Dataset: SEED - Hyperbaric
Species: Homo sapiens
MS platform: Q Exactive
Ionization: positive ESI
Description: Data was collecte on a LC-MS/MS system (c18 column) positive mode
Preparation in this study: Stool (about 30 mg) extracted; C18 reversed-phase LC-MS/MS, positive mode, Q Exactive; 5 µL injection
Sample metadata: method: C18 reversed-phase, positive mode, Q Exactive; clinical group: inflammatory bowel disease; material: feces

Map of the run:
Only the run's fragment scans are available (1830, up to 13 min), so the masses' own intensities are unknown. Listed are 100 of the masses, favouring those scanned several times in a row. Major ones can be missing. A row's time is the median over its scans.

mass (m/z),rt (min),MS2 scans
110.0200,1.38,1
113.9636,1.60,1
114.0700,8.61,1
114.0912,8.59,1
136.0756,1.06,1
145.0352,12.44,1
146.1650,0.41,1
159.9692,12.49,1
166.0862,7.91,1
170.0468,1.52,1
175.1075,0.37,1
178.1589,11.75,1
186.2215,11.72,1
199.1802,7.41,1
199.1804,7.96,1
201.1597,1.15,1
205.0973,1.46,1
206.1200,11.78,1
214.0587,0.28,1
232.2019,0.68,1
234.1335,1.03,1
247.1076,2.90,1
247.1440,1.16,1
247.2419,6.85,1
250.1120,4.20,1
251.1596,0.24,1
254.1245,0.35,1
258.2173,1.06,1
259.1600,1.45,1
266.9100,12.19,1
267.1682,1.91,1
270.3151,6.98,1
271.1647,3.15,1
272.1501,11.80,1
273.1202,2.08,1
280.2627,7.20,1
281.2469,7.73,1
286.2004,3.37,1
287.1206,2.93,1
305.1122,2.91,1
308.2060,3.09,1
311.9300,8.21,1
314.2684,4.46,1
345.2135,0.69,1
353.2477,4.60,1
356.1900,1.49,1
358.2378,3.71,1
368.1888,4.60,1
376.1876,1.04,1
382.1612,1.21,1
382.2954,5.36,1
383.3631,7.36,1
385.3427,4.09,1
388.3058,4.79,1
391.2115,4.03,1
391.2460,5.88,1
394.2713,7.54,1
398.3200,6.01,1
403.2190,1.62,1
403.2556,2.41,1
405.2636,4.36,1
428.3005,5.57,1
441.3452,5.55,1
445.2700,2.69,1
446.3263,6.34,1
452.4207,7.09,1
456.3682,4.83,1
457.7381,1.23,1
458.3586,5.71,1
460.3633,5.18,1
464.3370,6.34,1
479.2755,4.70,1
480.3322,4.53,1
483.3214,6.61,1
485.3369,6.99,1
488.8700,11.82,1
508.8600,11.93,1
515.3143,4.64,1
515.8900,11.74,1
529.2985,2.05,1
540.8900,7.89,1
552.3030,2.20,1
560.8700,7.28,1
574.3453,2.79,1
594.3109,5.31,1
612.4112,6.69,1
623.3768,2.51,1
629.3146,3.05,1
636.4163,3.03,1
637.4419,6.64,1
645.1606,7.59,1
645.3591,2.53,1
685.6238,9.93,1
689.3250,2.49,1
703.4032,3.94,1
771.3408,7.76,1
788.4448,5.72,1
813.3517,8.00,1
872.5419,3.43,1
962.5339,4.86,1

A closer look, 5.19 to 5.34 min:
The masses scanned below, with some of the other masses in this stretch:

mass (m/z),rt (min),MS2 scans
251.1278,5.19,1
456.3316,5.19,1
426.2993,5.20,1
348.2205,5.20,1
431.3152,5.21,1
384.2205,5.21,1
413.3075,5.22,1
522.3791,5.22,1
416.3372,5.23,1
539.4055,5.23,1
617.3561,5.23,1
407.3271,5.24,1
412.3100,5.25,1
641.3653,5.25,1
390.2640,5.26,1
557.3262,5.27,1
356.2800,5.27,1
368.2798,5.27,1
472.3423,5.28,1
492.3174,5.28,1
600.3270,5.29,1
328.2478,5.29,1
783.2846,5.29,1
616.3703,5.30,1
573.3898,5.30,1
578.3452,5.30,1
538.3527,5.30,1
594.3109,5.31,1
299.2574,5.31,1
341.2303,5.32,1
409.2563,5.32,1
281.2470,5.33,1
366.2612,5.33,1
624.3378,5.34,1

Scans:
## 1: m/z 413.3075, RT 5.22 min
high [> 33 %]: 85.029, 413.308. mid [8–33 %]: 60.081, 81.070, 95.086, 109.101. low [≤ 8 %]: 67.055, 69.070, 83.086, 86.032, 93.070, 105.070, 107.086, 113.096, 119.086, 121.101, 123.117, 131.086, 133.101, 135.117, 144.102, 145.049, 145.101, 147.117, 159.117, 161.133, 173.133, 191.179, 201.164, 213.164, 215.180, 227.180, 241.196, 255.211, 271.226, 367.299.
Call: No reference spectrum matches. No formula scored well. Low-mass fragments fit 159.117 C12H15+, 147.117 C11H15+, 145.101 C11H13+, 135.117 C10H15+, 133.101 C10H13+, 121.101 C9H13+, 109.101 C8H13+, 107.086 C8H11+, 95.086 C7H11+, 85.029 C4H5O2+, 81.070 C6H9+, 69.070 C5H9+, 67.055 C5H7+, 60.081 C3H10N+. Commonly read as 85.029 (the acylcarnitine marker), though other structures fit.

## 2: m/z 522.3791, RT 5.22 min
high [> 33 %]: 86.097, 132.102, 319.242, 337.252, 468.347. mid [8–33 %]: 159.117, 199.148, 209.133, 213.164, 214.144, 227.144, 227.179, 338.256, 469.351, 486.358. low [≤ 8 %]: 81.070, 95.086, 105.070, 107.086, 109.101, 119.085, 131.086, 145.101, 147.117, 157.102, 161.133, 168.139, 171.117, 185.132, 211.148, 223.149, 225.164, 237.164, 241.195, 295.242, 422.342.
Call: [M+H]+ of C30H51NO6: Leucocholic acid, CC(C)CC(NC(=O)CCC(C)C1CCC2C3C(O)CC4CC(O)CCC4(C)C3CC(O)C12C)C(=O)O, or an isomer much like it. Confidence 0.95.
Possible structures for C30H51NO6 [M+H]+ (probability): 0.08 Leucocholic acid, CC(C)CC(NC(=O)CCC(C)C1CCC2C3C(O)CC4CC(O)CCC4(C)C3CC(O)C12C)C(=O)O; 0.06 Ile-CA, CCC(C)C(NC(=O)CCC(C)C1CCC2C3C(O)CC4CC(O)CCC4(C)C3CC(O)C12C)C(=O)O; 0.06 CC(CCC(=O)NCCCCCC(=O)O)C1CCC2C3C(O)CC4CC(O)CCC4(C)C3CC(O)C12C; 0.03 CCC(C)C(NC(=O)CCC(C)C1CCC2C3CC(O)C4CC(O)CCC4(C)C3CC(O)C12C)C(=O)O; 0.03 COC(=O)C(NC(=O)CCC(C)C1CCC2C3C(O)CC4CC(O)CCC4(C)C3CC(O)C12C)C(C)C; 0.74 not listed
Annotated peaks: 81.070 C6H9+; 86.097 C5H12N+; 95.086 C7H11+; 105.070 C8H9+; 107.086 C8H11+; 109.101 C8H13+; 119.085 C9H11+; 131.086 C10H11+; 132.102 C6H14NO2+; 145.101 C11H13+; 147.117 C11H15+; 157.102 C12H13+; 159.117 C12H15+; 161.133 C12H17+; 168.139 C10H18NO+; 171.117 C13H15+; 185.132 C14H17+; 199.148 C15H19+; 209.133 C16H17+; 211.148 C16H19+; 213.164 C16H21+; 214.144 C11H20NO3+; 223.149 C17H19+; 225.164 C17H21+; 227.144 C16H19O+; 227.179 C17H23+; 237.164 C18H21+; 241.195 C18H25+; 422.342 C29H44NO+; 468.347 C30H46NO3+; 486.358 C30H48NO4+

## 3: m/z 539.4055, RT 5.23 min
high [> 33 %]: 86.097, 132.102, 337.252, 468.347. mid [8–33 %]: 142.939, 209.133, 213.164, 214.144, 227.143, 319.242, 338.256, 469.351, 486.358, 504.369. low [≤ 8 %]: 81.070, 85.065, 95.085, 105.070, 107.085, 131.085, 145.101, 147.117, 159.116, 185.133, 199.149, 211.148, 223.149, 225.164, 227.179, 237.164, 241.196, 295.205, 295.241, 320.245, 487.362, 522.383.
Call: Elutes with scan 2, and the two masses fit one molecule, C30H51NO6, as [M+H]+ there and [M+NH4]+ here. [M+NH4]+ of C30H51NO6; probably Leucocholic acid, CC(C)CC(NC(=O)CCC(C)C1CCC2C3C(O)CC4CC(O)CCC4(C)C3CC(O)C12C)C(=O)O or a near isomer. Confidence 0.83. Likely class: Steroids and steroid derivatives.
Annotated peaks: 86.097 C5H12N+; 132.102 C6H14NO2+; 199.149 C15H19+; 209.133 C16H17+; 211.148 C16H19+; 213.164 C16H21+; 214.144 C11H20NO3+; 223.149 C17H19+; 227.143 C16H19O+; 227.179 C17H23+; 241.196 C18H25+; 468.347 C30H46NO3+; 486.358 C30H48NO4+; 504.369 C30H50NO5+

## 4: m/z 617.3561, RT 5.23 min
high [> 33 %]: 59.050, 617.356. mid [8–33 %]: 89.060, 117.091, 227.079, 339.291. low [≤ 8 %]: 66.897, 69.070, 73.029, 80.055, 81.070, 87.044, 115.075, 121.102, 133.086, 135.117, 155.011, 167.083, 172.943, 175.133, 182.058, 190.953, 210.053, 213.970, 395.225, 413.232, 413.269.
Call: [M+Na]+ of C35H50N2O6; probably Trp-CA, CC(CCC(=O)NC(Cc1c[nH]c2ccccc12)C(=O)O)C1CCC2C3C(O)CC4CC(O)CCC4(C)C3CC(O)C12C or a near isomer. This ion alone may not settle the call. Confidence 0.80.
Annotated peaks: 59.050 C3H7O+; 69.070 C5H9+; 73.029 C3H5O2+; 81.070 C6H9+; 87.044 C4H7O2+; 115.075 C6H11O2+; 117.091 C6H13O2+; 121.102 C9H13+; 135.117 C10H15+; 175.133 C9H19O3+; 182.058 C10H9NNaO+; 210.053 C11H9NNaO2+; 227.079 C11H12N2NaO2+; 413.232 C25H33O5+; 413.269 C26H37O4+; 617.356 C35H50N2NaO6+ (precursor)

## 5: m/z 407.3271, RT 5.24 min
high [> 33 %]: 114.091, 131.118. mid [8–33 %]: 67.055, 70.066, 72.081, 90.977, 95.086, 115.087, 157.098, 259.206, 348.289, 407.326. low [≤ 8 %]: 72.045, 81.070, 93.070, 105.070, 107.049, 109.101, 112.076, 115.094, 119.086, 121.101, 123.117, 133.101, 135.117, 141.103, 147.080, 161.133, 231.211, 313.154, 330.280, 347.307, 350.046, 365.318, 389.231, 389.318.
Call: Likely formula C24H42N2O3 ([M+H]+, ion C24H43N2O3+). Confidence 0.71.
Annotated peaks: 67.055 C5H7+; 70.066 C4H8N+; 72.081 C4H10N+; 81.070 C6H9+; 95.086 C7H11+; 114.091 C6H12NO+; 115.087 C5H11N2O+; 131.118 C6H15N2O+; 157.098 C7H13N2O2+; 231.211 C17H27+; 259.206 C18H27O+; 347.307 C22H39N2O+; 348.289 C22H38NO2+; 365.318 C22H41N2O2+; 389.318 C24H41N2O2+; 407.326 C24H43N2O3+ (precursor)

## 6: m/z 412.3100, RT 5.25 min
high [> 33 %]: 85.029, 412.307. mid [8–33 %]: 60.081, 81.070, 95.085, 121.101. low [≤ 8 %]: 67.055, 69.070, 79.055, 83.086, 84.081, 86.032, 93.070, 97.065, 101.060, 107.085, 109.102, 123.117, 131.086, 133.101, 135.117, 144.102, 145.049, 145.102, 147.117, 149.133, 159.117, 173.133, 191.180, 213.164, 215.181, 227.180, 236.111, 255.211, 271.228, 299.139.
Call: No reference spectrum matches. No formula scored well. Low-mass fragments fit 144.102 C7H14NO2+, 121.101 C9H13+, 109.102 C8H13+, 107.085 C8H11+, 95.085 C7H11+, 85.029 C4H5O2+, 81.070 C6H9+, 67.055 C5H7+, 60.081 C3H10N+. Commonly read as 85.029 (the acylcarnitine marker), though other structures fit.

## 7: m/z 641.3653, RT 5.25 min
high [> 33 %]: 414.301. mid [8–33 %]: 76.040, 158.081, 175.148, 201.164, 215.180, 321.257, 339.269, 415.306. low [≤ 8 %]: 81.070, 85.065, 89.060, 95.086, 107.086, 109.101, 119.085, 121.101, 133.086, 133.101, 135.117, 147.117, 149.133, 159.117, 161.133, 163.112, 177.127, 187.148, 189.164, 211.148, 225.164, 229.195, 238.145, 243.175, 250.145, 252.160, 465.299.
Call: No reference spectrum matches. Candidate ion formulas, none certain: C32H53N2O11+ 0.17. Low-mass fragments fit 161.133 C12H17+, 158.081 C7H12NO3+, 149.133 C11H17+, 147.117 C11H15+, 135.117 C10H15+, 107.086 C8H11+, 89.060 C4H9O2+, 76.040 C2H6NO2+.

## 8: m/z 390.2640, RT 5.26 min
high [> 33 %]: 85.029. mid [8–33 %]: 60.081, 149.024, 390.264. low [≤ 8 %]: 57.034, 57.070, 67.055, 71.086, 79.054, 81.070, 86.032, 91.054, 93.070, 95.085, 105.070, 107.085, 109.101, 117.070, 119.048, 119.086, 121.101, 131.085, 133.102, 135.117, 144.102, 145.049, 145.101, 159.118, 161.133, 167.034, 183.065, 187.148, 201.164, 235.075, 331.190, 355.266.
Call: Ion formula C23H36NO4+; adduct and structure open. Confidence 0.99. Likely class: Fatty Acyls.
Annotated peaks: 57.070 C4H9+; 60.081 C3H10N+; 71.086 C5H11+; 85.029 C4H5O2+; 91.054 C7H7+; 93.070 C7H9+; 95.085 C7H11+; 105.070 C8H9+; 131.085 C10H11+; 145.101 C11H13+; 149.024 C8H5O3+; 167.034 C8H7O4+; 331.190 C20H27O4+; 390.264 C23H36NO4+ (precursor)

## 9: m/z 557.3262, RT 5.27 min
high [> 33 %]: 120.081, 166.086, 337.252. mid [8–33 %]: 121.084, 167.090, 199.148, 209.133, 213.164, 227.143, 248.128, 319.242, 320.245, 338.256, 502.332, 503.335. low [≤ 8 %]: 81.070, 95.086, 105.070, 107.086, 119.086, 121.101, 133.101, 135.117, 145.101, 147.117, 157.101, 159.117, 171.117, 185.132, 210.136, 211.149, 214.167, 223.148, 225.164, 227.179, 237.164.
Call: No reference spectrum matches. No formula scored well. Low-mass fragments fit 171.117 C13H15+, 159.117 C12H15+, 157.101 C12H13+, 147.117 C11H15+, 145.101 C11H13+, 133.101 C10H13+, 120.081 C8H10N+, 119.086 C9H11+, 107.086 C8H11+, 105.070 C8H9+, 95.086 C7H11+, 81.070 C6H9+. Commonly read as 120.081 (phenylalanine immonium), though other structures fit.

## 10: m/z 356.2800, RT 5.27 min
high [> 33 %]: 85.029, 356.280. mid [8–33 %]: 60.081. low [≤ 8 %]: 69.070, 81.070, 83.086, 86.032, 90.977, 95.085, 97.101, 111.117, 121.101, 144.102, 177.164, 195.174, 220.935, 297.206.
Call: Fragments are those of a acylcarnitine. Mass fits CAR 13:1, C20H37NO4, as [M+H]+. Double-bond position and branching are not determined.
Annotated peaks: 60.081 C3H10N+; 85.029 C4H5O2+; 297.206 C17H29O4+; 356.280 C20H38NO4+ (precursor)

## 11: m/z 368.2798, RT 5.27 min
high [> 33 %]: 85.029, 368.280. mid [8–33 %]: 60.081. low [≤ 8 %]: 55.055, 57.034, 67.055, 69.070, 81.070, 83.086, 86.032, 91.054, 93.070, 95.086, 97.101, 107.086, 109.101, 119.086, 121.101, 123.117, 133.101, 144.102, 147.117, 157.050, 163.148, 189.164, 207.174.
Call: CAR 14:2, C21H37NO4, [M+H]+; acylcarnitine by its class-specific fragments.
Annotated peaks: 60.081 C3H10N+; 81.070 C6H9+; 85.029 C4H5O2+; 189.164 C14H21+; 368.280 C21H38NO4+ (precursor)

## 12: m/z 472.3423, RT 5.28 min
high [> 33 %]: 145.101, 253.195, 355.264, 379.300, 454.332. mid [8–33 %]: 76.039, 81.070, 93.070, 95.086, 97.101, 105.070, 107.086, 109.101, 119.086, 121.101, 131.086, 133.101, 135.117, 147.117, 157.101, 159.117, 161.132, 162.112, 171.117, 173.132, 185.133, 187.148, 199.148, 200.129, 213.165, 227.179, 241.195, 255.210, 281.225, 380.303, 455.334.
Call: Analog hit: glycocholic acid | CC(CCC(O)=NCC(=O)O)C1CCC2C3C(O)CC4CC(O)CCC4(C)C3CC(O)C12C | [M+H-2H2O]+ | delta +42.0470 | +C3H6. That gives C29H46NO4+. Treat the relationship as a lead only.
Annotated peaks: 76.039 C2H6NO2+; 81.070 C6H9+; 93.070 C7H9+; 95.086 C7H11+; 105.070 C8H9+; 107.086 C8H11+; 109.101 C8H13+; 119.086 C9H11+; 121.101 C9H13+; 131.086 C10H11+; 133.101 C10H13+; 135.117 C10H15+; 145.101 C11H13+; 147.117 C11H15+; 157.101 C12H13+; 159.117 C12H15+; 161.132 C12H17+; 171.117 C13H15+; 173.132 C13H17+; 185.133 C14H17+; 187.148 C14H19+; 199.148 C15H19+; 200.129 C10H18NO3+; 213.165 C16H21+; 227.179 C17H23+; 241.195 C18H25+; 253.195 C19H25+; 255.210 C19H27+; 281.225 C21H29+; 379.300 C27H39O+; 454.332 C29H44NO3+

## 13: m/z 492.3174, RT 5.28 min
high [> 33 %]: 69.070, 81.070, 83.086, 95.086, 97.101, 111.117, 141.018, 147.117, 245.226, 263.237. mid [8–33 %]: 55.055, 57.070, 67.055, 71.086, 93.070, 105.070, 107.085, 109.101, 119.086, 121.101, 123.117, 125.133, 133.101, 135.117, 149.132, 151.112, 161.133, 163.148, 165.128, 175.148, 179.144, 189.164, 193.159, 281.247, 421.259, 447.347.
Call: Likely formula C24H42O9 ([M+NH4]+, ion C24H46NO9+). Confidence 0.94.
Possible structures for C24H42O9 [M+NH4]+ (probability): 0.08 CCCCCCC(CC=CCCCCCCCC(=O)O)OC1OC(C(=O)O)C(O)C(O)C1O (in silico); 0.03 CCCCCCCCC=CC(CCCCCCC(=O)O)OC1OC(C(=O)O)C(O)C(O)C1O (in silico); 0.89 not listed
Annotated peaks: 55.055 C4H7+; 57.070 C4H9+; 67.055 C5H7+; 69.070 C5H9+; 71.086 C5H11+; 81.070 C6H9+; 83.086 C6H11+; 93.070 C7H9+; 95.086 C7H11+; 97.101 C7H13+; 105.070 C8H9+; 107.085 C8H11+; 109.101 C8H13+; 111.117 C8H15+; 119.086 C9H11+; 121.101 C9H13+; 123.117 C9H15+; 125.133 C9H17+; 133.101 C10H13+; 135.117 C10H15+; 141.018 C6H5O4+; 147.117 C11H15+; 149.132 C11H17+; 151.112 C10H15O+; 161.133 C12H17+; 163.148 C12H19+; 165.128 C11H17O+; 175.148 C13H19+; 179.144 C12H19O+; 189.164 C14H21+; 193.159 C13H21O+; 245.226 C18H29+; 263.237 C18H31O+; 281.247 C18H33O2+; 421.259 C24H37O6+

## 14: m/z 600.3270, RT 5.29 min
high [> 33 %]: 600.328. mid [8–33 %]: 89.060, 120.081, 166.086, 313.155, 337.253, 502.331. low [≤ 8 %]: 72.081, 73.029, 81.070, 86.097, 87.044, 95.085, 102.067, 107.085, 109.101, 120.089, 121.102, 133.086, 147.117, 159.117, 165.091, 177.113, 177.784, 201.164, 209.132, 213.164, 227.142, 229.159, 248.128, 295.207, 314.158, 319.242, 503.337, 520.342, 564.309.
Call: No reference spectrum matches. Candidate ion formulas, none certain: C32H46N3O8+ 0.21; C30H51NO9P+ 0.08. Low-mass fragments fit 159.117 C12H15+, 147.117 C11H15+, 133.086 C6H13O3+, 121.102 C9H13+, 120.081 C8H10N+, 109.101 C8H13+, 107.085 C8H11+, 95.085 C7H11+, 89.060 C4H9O2+, 87.044 C4H7O2+, 86.097 C5H12N+, 81.070 C6H9+, 73.029 C3H5O2+, 72.081 C4H10N+. Commonly read as 133.086 (polyethylene glycol unit), 120.081 (phenylalanine immonium), 89.060 (polyethylene glycol unit), though other structures fit.

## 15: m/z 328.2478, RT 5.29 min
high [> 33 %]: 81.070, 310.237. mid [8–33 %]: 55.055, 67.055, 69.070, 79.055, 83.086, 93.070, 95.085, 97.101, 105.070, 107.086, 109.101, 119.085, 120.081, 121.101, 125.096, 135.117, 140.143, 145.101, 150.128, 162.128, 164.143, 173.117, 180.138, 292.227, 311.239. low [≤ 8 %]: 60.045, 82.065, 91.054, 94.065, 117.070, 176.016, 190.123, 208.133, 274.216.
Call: Ion formula C18H34NO4+; adduct and structure open. Confidence 0.99.
Annotated peaks: 55.055 C4H7+; 60.045 C2H6NO+; 67.055 C5H7+; 69.070 C5H9+; 79.055 C6H7+; 81.070 C6H9+; 82.065 C5H8N+; 83.086 C6H11+; 91.054 C7H7+; 93.070 C7H9+; 94.065 C6H8N+; 95.085 C7H11+; 97.101 C7H13+; 105.070 C8H9+; 107.086 C8H11+; 109.101 C8H13+; 117.070 C9H9+; 119.085 C9H11+; 120.081 C8H10N+; 121.101 C9H13+; 125.096 C8H13O+; 135.117 C10H15+; 140.143 C9H18N+; 145.101 C11H13+; 150.128 C10H16N+; 162.128 C11H16N+; 164.143 C11H18N+; 173.117 C9H17O3+; 180.138 C11H18NO+; 274.216 C18H28NO+; 292.227 C18H30NO2+; 310.237 C18H32NO3+

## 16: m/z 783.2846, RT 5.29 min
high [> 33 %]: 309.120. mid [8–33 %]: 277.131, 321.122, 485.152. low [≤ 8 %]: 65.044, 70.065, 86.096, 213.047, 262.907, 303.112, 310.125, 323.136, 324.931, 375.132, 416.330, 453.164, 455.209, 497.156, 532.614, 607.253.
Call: Best ion formula, uncertain: C39H44N4NaO12+. Confidence 0.55.
Possible structures for C39H44N4O12 [M+Na]+ (probability): 0.24 Bilirubin glucuronide, C=CC1=C(C)C(=Cc2[nH]c(Cc3[nH]c(C=C4NC(=O)C(C)=C4C=C)c(C)c3CCC(=O)O)c(CCC(=O)OC3OC(C(=O)O)C(O)C(O)C3O)c2C)NC1=O; 0.20 mono(glucosyluronic acid)bilirubin, C=CC1=C(C)C(=Cc2[nH]c(Cc3[nH]c(C=C4NC(=O)C(C)=C4C=C)c(C)c3CCC(=O)OC3OC(C(=O)O)C(O)C(O)C3O)c(CCC(=O)O)c2C)NC1=O; 0.56 not listed
Annotated peaks: 277.131 C16H18N2NaO+; 321.122 C17H18N2NaO3+

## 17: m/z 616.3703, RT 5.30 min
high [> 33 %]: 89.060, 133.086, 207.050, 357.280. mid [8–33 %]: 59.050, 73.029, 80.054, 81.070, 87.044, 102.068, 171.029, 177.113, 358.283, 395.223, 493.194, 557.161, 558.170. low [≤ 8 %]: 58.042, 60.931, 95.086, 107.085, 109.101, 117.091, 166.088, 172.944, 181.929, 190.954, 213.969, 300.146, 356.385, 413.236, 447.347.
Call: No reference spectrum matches. No formula scored well. Low-mass fragments fit 171.029 C7H7O5+, 133.086 C6H13O3+, 109.101 C8H13+, 107.085 C8H11+, 95.086 C7H11+, 89.060 C4H9O2+, 87.044 C4H7O2+, 81.070 C6H9+, 73.029 C3H5O2+, 59.050 C3H7O+. Commonly read as 133.086 (polyethylene glycol unit), 89.060 (polyethylene glycol unit), though other structures fit.

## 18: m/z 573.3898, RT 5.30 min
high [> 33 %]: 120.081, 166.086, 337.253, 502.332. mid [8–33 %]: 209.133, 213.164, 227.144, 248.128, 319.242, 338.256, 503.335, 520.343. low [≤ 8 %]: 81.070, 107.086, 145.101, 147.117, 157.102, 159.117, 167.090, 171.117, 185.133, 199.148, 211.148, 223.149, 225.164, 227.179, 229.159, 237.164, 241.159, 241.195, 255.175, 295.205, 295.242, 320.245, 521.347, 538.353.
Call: Neutral formula C33H49NO6 ([M+NH4]+); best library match Phe-CA, SMILES C1CC2C3C(O)CC4CC(O)CCC4(C)C3CC(O)C2(C)C1C(C)CCC(=O)NC(Cc1ccccc1)C(=O)O. A positional isomer or stereoisomer could give the same spectrum.
Annotated peaks: 81.070 C6H9+; 107.086 C8H11+; 120.081 C8H10N+ phenylalanine immonium; 145.101 C11H13+; 147.117 C11H15+; 157.102 C12H13+; 159.117 C12H15+; 166.086 C9H12NO2+ (*NC(Cc1ccccc1)C(=O)O); 171.117 C13H15+; 185.133 C14H17+; 199.148 C15H19+; 209.133 C16H17+; 211.148 C16H19+; 213.164 C16H21+; 223.149 C17H19+; 225.164 C17H21+; 227.144 C16H19O+; 227.179 C17H23+; 229.159 C16H21O+; 237.164 C18H21+; 241.195 C18H25+; 248.128 C14H18NO3+ (*C(C)CCC(=O)NC(Cc1ccccc1)C(=O)O); 255.175 C18H23O+; 295.205 C21H27O+; 295.242 C22H31+; 319.242 C24H31+; 337.253 C24H33O+; 502.332 C33H44NO3+; 520.343 C33H46NO4+; 538.353 C33H48NO5+

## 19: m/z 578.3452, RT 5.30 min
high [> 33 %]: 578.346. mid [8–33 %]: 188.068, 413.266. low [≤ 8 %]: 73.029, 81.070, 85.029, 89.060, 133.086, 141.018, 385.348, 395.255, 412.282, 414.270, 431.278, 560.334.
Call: Appears at about the same time as scan 18, and together they fit one molecule, C33H49NO6, as [M+NH4]+ there and [M+Na]+ here. Formula C33H49NO6, ion [M+Na]+. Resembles Phe-CA (CC(CCC(=O)NC(Cc1ccccc1)C(=O)O)C1CCC2C3C(O)CC4CC(O)CCC4(C)C3CC(O)C12C) but not peak for peak; possibly an isomer.
Annotated peaks: 188.068 C9H11NNaO2+; 395.255 C24H36NaO3+; 412.282 C24H39NNaO3+; 413.266 C24H38NaO4+; 560.334 C33H47NNaO5+; 578.346 C33H49NNaO6+ (precursor)

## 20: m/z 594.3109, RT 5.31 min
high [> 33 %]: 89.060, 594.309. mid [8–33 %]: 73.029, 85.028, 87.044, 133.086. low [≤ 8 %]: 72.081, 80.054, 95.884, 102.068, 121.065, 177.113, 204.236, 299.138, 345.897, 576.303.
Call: Best ion formula, uncertain: C27H48NO13+. This spectrum alone may not be enough to confirm it. Confidence 0.64.
Annotated peaks: 73.029 C3H5O2+; 85.028 C4H5O2+; 87.044 C4H7O2+; 89.060 C4H9O2+; 121.065 C8H9O+; 133.086 C6H13O3+; 177.113 C8H17O4+; 299.138 C14H21NO6+•; 576.303 C27H46NO12+; 594.309 C27H48NO13+ (precursor)

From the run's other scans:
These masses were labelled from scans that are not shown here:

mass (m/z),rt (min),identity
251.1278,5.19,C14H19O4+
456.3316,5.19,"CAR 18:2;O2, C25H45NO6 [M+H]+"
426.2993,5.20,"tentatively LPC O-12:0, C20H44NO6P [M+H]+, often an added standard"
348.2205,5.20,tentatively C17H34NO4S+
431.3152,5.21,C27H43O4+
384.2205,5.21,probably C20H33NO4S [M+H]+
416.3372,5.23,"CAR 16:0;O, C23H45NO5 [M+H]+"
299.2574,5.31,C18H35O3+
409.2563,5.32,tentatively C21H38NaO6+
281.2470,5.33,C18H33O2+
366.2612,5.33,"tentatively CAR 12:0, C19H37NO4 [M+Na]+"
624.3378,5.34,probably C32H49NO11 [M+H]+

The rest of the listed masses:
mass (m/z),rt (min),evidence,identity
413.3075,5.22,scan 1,unlabelled
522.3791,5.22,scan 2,"Leucocholic acid or an isomer, C30H51NO6 [M+H]+"
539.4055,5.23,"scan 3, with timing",probably [M+NH4]+ of the molecule that gives 522.3791 (Leucocholic acid or an isomer)
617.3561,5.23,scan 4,"likely Trp-CA or an isomer, C35H50N2O6 [M+Na]+"
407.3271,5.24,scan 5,probably C24H42N2O3 [M+H]+
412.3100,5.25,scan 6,unlabelled
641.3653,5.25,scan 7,unlabelled
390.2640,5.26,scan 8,C23H36NO4+
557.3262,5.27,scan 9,unlabelled
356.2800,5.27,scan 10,"CAR 13:1, C20H37NO4 [M+H]+"
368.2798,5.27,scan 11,"CAR 14:2, C21H37NO4 [M+H]+"
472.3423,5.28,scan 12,C29H46NO4+
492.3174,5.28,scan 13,probably C24H42O9 [M+NH4]+
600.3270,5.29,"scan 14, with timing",probably [M+2Na-H]+ of the molecule that gives 573.3898 (putatively Phe-CA)
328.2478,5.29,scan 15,C18H34NO4+
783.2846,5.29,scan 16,tentatively C39H44N4NaO12+
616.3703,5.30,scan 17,unlabelled
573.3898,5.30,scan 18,"putatively Phe-CA, C33H49NO6 [M+NH4]+"
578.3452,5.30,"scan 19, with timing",probably [M+Na]+ of the molecule that gives 573.3898 (putatively Phe-CA)
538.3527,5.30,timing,probably [M+H-H2O]+ of the molecule that gives 573.3898 (putatively Phe-CA)
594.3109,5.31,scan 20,tentatively C27H48NO13+
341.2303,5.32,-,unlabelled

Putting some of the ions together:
- At 5.22 min, 2 masses probably come from one molecule, Leucocholic acid or an isomer (C30H51NO6): 522.3791 [M+H]+ and 539.4055 [M+NH4]+.
- At 5.30 min, 4 masses probably come from one molecule, putatively Phe-CA (C33H49NO6): 573.3898 [M+NH4]+, 578.3452 [M+Na]+, 538.3527 [M+H-H2O]+ and 600.3270 [M+2Na-H]+.